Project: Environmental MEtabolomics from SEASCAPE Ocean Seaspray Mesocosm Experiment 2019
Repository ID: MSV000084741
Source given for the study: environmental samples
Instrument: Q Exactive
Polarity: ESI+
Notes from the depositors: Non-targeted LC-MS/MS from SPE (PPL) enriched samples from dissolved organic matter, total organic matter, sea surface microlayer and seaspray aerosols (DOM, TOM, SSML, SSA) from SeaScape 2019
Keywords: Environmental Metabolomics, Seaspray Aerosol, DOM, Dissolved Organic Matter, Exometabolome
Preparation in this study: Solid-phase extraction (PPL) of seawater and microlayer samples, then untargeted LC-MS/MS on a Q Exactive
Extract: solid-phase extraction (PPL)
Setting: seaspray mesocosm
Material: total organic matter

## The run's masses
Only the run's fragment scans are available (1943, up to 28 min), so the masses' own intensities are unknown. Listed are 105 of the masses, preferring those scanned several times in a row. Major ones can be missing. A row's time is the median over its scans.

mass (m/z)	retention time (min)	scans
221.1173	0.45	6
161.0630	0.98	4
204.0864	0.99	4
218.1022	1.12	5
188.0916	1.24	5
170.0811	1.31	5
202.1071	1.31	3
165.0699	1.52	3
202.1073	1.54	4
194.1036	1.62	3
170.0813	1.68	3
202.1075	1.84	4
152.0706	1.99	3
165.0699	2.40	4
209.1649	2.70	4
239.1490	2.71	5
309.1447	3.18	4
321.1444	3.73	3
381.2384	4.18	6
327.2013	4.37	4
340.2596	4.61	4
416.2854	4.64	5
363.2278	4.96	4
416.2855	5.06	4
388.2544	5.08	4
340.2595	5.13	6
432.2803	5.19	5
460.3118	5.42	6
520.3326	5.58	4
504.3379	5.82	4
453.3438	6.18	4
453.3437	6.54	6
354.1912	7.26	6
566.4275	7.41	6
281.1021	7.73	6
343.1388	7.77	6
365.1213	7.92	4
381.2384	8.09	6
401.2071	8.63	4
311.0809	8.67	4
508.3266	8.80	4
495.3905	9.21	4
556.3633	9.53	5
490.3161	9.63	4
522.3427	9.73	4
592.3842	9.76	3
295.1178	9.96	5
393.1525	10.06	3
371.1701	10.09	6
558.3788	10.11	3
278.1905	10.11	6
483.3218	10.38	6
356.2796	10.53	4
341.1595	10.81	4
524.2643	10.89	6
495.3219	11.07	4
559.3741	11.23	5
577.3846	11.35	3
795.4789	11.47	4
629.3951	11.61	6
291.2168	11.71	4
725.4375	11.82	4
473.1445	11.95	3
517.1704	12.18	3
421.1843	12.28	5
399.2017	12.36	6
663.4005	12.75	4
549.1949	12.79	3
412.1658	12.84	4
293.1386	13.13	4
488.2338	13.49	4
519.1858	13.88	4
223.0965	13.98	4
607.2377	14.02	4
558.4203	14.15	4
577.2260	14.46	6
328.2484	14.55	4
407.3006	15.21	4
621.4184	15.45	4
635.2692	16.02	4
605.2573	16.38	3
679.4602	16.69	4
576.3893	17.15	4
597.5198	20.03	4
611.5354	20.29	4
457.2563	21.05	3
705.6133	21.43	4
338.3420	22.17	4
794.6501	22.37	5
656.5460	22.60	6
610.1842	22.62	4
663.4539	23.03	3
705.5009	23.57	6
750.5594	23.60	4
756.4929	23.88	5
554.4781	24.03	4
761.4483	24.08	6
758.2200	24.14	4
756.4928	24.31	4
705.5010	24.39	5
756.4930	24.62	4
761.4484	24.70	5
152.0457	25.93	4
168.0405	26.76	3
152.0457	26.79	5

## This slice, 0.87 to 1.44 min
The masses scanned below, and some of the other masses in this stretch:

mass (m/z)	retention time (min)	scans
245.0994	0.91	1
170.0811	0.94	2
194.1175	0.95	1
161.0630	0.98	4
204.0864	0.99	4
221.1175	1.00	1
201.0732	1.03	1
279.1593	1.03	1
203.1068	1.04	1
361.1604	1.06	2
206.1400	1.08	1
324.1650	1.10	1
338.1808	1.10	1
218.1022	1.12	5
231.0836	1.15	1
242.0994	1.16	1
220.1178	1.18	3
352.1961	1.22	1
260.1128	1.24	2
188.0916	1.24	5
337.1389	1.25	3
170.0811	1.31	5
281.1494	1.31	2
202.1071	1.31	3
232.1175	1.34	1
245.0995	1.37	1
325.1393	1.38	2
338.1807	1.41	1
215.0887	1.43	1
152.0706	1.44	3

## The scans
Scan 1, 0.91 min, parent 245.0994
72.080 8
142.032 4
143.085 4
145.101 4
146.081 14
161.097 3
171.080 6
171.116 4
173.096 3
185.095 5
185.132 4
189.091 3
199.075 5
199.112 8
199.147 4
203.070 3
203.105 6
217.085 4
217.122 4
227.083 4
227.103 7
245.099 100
Fragments with one fitting formula: 145.101 C11H13+, 72.080 C4H10N+. Formula: undetermined. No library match.

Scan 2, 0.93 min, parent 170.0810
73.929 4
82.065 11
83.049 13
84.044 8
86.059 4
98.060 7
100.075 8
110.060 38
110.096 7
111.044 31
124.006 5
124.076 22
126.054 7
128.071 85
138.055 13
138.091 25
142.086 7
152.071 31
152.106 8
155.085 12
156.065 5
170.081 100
The ion is C8H12NO3+.
Fragment ions:
  m/z 170.081 C8H12NO3+ (precursor)
  m/z 156.065 C7H10NO3+
  m/z 152.071 C8H10NO2+
  m/z 142.086 C7H12NO2+
  m/z 138.055 C7H8NO2+
  m/z 128.071 C6H10NO2+
  m/z 126.054 C6H8NO2+
  m/z 124.076 C7H10NO+
  m/z 111.044 C6H7O2+
  m/z 110.060 C6H8NO+
  m/z 100.075 C5H10NO+
  m/z 98.060 C5H8NO+
  m/z 86.059 C4H8NO+
  m/z 84.044 C4H6NO+
  m/z 83.049 C5H7O+
  m/z 82.065 C5H8N+

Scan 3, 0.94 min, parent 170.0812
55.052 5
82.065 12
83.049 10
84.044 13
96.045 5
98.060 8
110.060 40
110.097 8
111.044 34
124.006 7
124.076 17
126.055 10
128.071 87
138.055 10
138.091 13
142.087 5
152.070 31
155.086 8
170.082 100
The ion is C8H12NO3+.
Fragment ions:
  m/z 170.082 C8H12NO3+ (precursor)
  m/z 152.070 C8H10NO2+
  m/z 142.087 C7H12NO2+
  m/z 138.055 C7H8NO2+
  m/z 128.071 C6H10NO2+
  m/z 126.055 C6H8NO2+
  m/z 124.076 C7H10NO+
  m/z 111.044 C6H7O2+
  m/z 110.060 C6H8NO+
  m/z 98.060 C5H8NO+
  m/z 96.045 C5H6NO+
  m/z 84.044 C4H6NO+
  m/z 83.049 C5H7O+
  m/z 82.065 C5H8N+

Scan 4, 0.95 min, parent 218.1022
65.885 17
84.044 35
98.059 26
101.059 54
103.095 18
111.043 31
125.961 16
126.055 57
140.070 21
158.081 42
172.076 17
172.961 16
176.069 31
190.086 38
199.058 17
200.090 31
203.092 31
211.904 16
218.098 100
The ion is C9H16NO5+.
Fragment ions:
  m/z 158.081 C7H12NO3+
  m/z 140.070 C7H10NO2+
  m/z 126.055 C6H8NO2+
  m/z 111.043 C6H7O2+
  m/z 101.059 C5H9O2+
  m/z 98.059 C5H8NO+
  m/z 84.044 C4H6NO+

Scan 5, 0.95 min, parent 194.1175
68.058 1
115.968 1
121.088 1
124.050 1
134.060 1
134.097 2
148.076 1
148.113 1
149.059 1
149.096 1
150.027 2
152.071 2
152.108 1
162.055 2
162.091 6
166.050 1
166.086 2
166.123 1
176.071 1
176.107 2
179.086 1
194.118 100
C11H16NO2+; most likely C11H15NO2 as [M+H]+. No structure assigned.
Fragment ions:
  m/z 194.118 C11H16NO2+ (precursor)
  m/z 176.107 C11H14NO+
  m/z 166.123 C10H16NO+
  m/z 166.086 C9H12NO2+
  m/z 162.091 C10H12NO+
  m/z 152.108 C9H14NO+
  m/z 152.071 C8H10NO2+
  m/z 149.096 C10H13O+
  m/z 149.059 C9H9O2+
  m/z 148.113 C10H14N+
  m/z 148.076 C9H10NO+
  m/z 134.097 C9H12N+
  m/z 134.060 C8H8NO+
  m/z 121.088 C8H11N+•

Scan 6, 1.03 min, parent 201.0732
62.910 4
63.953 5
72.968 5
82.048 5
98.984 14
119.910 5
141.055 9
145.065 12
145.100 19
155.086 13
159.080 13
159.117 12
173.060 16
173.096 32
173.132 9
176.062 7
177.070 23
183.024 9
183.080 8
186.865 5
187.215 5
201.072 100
Fragments with one fitting formula: 155.086 C12H11+. Formula: undetermined. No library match.

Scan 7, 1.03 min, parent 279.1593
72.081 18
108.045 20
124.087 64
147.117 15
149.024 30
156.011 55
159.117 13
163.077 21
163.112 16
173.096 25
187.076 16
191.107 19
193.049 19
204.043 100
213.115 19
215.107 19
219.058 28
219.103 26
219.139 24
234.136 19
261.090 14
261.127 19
Ion formula probably C16H23O4+.

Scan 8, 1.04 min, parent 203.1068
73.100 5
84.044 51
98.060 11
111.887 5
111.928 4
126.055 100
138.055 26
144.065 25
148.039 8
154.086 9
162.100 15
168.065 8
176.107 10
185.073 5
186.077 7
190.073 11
The ion is C13H15O2+. A better scan would help confirm this. Much of the strong signal is not assigned to this ion.

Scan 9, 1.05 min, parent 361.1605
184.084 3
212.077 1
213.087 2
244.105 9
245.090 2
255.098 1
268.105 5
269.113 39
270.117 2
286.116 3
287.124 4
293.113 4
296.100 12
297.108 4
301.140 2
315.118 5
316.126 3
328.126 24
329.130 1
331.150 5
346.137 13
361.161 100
C15H25N2O8+; most likely C15H24N2O8 as [M+H]+. No structure assigned.
Fragment ions:
  m/z 361.161 C15H25N2O8+ (precursor)
  m/z 346.137 C14H22N2O8+•
  m/z 331.150 C14H23N2O7+
  m/z 328.126 C14H20N2O7+•
  m/z 315.118 C13H19N2O7+
  m/z 301.140 C13H21N2O6+
  m/z 297.108 C13H17N2O6+
  m/z 296.100 C13H16N2O6+•
  m/z 293.113 C14H17N2O5+
  m/z 287.124 C12H19N2O6+
  m/z 269.113 C12H17N2O5+
  m/z 268.105 C12H16N2O5+•
  m/z 244.105 C10H16N2O5+•
  m/z 213.087 C9H13N2O4+

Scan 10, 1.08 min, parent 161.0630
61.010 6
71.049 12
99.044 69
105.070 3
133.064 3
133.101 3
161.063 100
Ion formula probably C7H13O2S+.
Chance of each structure for C7H13O2S [M]+:
  [(E)-4-methoxy-4-oxobut-2-enyl]-dimethylsulfanium, COC(=O)C=CC[S+](C)C, p=10%
  C=C(C[S+](C)C)C(=O)OC (in silico), p=5%
  CC(=O)C(=O)CC[S+](C)C (in silico), p=4%
  not listed, p=81%
Fragment ions:
  m/z 161.063 C7H13O2S+ (precursor)
  m/z 99.044 C5H7O2+
  m/z 71.049 C4H7O+
  m/z 61.010 C2H5S+

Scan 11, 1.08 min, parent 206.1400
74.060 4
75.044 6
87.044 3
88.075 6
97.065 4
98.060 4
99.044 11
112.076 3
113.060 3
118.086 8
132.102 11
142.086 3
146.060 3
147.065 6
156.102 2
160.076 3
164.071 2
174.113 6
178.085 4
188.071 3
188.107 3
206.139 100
C9H20NO4+; most likely C9H19NO4 as [M+H]+. No structure assigned.
Fragment ions:
  m/z 206.139 C9H20NO4+ (precursor)
  m/z 174.113 C8H16NO3+
  m/z 156.102 C8H14NO2+
  m/z 147.065 C6H11O4+
  m/z 142.086 C7H12NO2+
  m/z 132.102 C6H14NO2+
  m/z 118.086 C5H12NO2+
  m/z 113.060 C6H9O2+
  m/z 112.076 C6H10NO+
  m/z 99.044 C5H7O2+
  m/z 98.060 C5H8NO+
  m/z 97.065 C6H9O+
  m/z 88.075 C4H10NO+
  m/z 87.044 C4H7O2+
  m/z 75.044 C3H7O2+
  m/z 74.060 C3H8NO+

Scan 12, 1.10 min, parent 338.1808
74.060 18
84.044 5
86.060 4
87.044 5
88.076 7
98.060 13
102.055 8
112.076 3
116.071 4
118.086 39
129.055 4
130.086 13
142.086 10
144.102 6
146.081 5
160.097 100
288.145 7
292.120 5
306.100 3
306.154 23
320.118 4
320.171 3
The ion is C14H28NO8+.
Fragment ions:
  m/z 306.154 C13H24NO7+
  m/z 288.145 C13H22NO6+
  m/z 160.097 C7H14NO3+
  m/z 146.081 C6H12NO3+
  m/z 144.102 C7H14NO2+
  m/z 142.086 C7H12NO2+
  m/z 130.086 C6H12NO2+
  m/z 118.086 C5H12NO2+
  m/z 116.071 C5H10NO2+
  m/z 102.055 C4H8NO2+
  m/z 98.060 C5H8NO+
  m/z 88.076 C4H10NO+
  m/z 87.044 C4H7O2+
  m/z 86.060 C4H8NO+
  m/z 84.044 C4H6NO+
  m/z 74.060 C3H8NO+

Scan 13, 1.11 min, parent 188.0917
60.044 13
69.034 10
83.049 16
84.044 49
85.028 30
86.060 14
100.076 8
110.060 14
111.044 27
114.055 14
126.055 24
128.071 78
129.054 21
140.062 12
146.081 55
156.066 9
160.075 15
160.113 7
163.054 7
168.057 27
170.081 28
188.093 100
The ion is C8H14NO4+.
Fragment ions:
  m/z 188.093 C8H14NO4+ (precursor)
  m/z 170.081 C8H12NO3+
  m/z 156.066 C7H10NO3+
  m/z 146.081 C6H12NO3+
  m/z 129.054 C6H9O3+
  m/z 128.071 C6H10NO2+
  m/z 126.055 C6H8NO2+
  m/z 114.055 C5H8NO2+
  m/z 111.044 C6H7O2+
  m/z 110.060 C6H8NO+
  m/z 100.076 C5H10NO+
  m/z 86.060 C4H8NO+
  m/z 85.028 C4H5O2+
  m/z 84.044 C4H6NO+
  m/z 83.049 C5H7O+
  m/z 69.034 C4H5O+
  m/z 60.044 C2H6NO+

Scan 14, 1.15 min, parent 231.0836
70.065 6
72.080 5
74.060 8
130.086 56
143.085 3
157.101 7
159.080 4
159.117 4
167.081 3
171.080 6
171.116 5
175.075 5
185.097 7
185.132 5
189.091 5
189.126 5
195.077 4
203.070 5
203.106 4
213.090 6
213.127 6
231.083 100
Ion formula probably C8H16NaO6+. The call may need more than this one scan.

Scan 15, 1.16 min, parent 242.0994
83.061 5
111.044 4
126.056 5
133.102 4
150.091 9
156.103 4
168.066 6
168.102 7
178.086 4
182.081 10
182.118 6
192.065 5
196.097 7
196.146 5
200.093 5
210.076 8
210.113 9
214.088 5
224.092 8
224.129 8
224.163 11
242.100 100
Fragments with one fitting formula: 168.066 C8H10NO3+, 83.061 C4H7N2+. Formula: undetermined. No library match.

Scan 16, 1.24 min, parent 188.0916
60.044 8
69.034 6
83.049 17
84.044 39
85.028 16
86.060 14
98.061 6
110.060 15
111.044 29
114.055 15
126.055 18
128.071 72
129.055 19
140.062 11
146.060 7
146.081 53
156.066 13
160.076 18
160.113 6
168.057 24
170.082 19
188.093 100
The ion is C8H14NO4+.
Fragment ions:
  m/z 188.093 C8H14NO4+ (precursor)
  m/z 170.082 C8H12NO3+
  m/z 156.066 C7H10NO3+
  m/z 146.081 C6H12NO3+
  m/z 129.055 C6H9O3+
  m/z 128.071 C6H10NO2+
  m/z 126.055 C6H8NO2+
  m/z 114.055 C5H8NO2+
  m/z 111.044 C6H7O2+
  m/z 110.060 C6H8NO+
  m/z 98.061 C5H8NO+
  m/z 86.060 C4H8NO+
  m/z 85.028 C4H5O2+
  m/z 84.044 C4H6NO+
  m/z 83.049 C5H7O+
  m/z 69.034 C4H5O+
  m/z 60.044 C2H6NO+

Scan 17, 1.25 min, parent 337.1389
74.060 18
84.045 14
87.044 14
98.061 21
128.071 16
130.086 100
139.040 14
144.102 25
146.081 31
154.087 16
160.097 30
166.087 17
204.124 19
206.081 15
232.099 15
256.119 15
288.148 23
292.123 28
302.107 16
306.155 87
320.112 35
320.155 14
Ion formula probably C16H21N2O6+. A better scan would help confirm this.
Fragment ions:
  m/z 320.112 C16H18NO6+
  m/z 256.119 C12H18NO5+
  m/z 206.081 C11H12NO3+
  m/z 166.087 C9H12NO2+
  m/z 160.097 C7H14NO3+
  m/z 154.087 C8H12NO2+
  m/z 146.081 C6H12NO3+
  m/z 144.102 C7H14NO2+
  m/z 130.086 C6H12NO2+
  m/z 128.071 C6H10NO2+
  m/z 98.061 C5H8NO+
  m/z 87.044 C4H7O2+
  m/z 84.045 C4H6NO+
  m/z 74.060 C3H8NO+

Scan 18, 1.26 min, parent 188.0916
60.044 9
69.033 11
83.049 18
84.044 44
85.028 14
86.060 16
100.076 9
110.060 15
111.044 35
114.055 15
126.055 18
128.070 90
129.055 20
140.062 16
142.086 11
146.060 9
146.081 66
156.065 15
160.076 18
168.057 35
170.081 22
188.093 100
The ion is C8H14NO4+.
Fragment ions:
  m/z 188.093 C8H14NO4+ (precursor)
  m/z 170.081 C8H12NO3+
  m/z 156.065 C7H10NO3+
  m/z 146.081 C6H12NO3+
  m/z 142.086 C7H12NO2+
  m/z 129.055 C6H9O3+
  m/z 128.070 C6H10NO2+
  m/z 126.055 C6H8NO2+
  m/z 114.055 C5H8NO2+
  m/z 111.044 C6H7O2+
  m/z 110.060 C6H8NO+
  m/z 100.076 C5H10NO+
  m/z 86.060 C4H8NO+
  m/z 85.028 C4H5O2+
  m/z 84.044 C4H6NO+
  m/z 83.049 C5H7O+
  m/z 69.033 C4H5O+
  m/z 60.044 C2H6NO+

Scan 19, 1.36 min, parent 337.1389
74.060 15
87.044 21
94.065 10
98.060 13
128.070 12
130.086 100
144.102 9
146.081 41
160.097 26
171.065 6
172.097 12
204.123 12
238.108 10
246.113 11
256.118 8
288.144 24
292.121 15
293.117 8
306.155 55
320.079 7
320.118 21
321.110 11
Ion formula probably C16H21N2O6+.
Fragment ions:
  m/z 256.118 C12H18NO5+
  m/z 246.113 C14H16NO3+
  m/z 238.108 C12H16NO4+
  m/z 172.097 C8H14NO3+
  m/z 171.065 C8H11O4+
  m/z 160.097 C7H14NO3+
  m/z 146.081 C6H12NO3+
  m/z 144.102 C7H14NO2+
  m/z 130.086 C6H12NO2+
  m/z 128.070 C6H10NO2+
  m/z 98.060 C5H8NO+
  m/z 94.065 C6H8N+
  m/z 87.044 C4H7O2+
  m/z 74.060 C3H8NO+

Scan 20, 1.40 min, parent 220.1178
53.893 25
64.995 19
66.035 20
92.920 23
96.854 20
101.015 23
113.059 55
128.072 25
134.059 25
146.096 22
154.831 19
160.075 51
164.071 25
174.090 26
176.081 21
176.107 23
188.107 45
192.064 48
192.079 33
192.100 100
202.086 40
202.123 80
The ion is C9H18NO5+. This ion alone may not settle the call.

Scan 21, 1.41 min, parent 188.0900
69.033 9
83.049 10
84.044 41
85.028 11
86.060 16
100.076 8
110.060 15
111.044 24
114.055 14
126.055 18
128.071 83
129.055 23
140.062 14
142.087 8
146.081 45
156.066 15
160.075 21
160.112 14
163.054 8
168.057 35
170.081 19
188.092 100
C8H14NO4+; most likely C8H13NO4 as [M+H]+. No structure assigned.
Fragment ions:
  m/z 188.092 C8H14NO4+ (precursor)
  m/z 170.081 C8H12NO3+
  m/z 156.066 C7H10NO3+
  m/z 146.081 C6H12NO3+
  m/z 142.087 C7H12NO2+
  m/z 129.055 C6H9O3+
  m/z 128.071 C6H10NO2+
  m/z 126.055 C6H8NO2+
  m/z 114.055 C5H8NO2+
  m/z 111.044 C6H7O2+
  m/z 110.060 C6H8NO+
  m/z 100.076 C5H10NO+
  m/z 86.060 C4H8NO+
  m/z 85.028 C4H5O2+
  m/z 84.044 C4H6NO+
  m/z 83.049 C5H7O+
  m/z 69.033 C4H5O+

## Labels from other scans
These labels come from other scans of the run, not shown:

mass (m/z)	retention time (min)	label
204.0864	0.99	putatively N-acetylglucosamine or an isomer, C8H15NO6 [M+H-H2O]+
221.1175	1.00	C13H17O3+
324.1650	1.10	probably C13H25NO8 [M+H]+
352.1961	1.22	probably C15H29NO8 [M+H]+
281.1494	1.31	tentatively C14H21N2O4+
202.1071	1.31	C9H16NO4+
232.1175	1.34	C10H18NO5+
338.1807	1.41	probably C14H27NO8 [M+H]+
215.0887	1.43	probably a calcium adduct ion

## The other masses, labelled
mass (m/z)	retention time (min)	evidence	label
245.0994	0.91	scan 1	unknown
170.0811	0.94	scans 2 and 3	C8H12NO3+
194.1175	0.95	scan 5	probably C11H15NO2 [M+H]+
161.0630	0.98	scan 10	tentatively C7H13O2S+
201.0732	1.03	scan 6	unknown
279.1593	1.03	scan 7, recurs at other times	tentatively C16H23O4+ (perhaps background, or a peak's tail)
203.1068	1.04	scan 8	probably C13H15O2+ (the spectrum may be mixed)
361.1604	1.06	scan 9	probably C15H24N2O8 [M+H]+
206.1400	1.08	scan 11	probably C9H19NO4 [M+H]+
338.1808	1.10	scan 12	C14H28NO8+
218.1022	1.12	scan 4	C9H16NO5+
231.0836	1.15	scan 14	tentatively C8H16NaO6+
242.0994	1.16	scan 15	unknown
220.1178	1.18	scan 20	probably C9H18NO5+
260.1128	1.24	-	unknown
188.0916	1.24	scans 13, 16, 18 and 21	probably C8H13NO4 [M+H]+
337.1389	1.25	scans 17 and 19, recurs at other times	tentatively C16H21N2O6+ (perhaps background, or a peak's tail)
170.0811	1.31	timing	probably [M+H-H2O]+ of the molecule that gives 188.0916 (C8H13NO4)
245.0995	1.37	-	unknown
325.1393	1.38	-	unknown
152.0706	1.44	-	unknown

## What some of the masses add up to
- At 1.24 min, 2 masses probably come from one molecule, C8H13NO4: 188.0916 [M+H]+ and 170.0811 [M+H-H2O]+.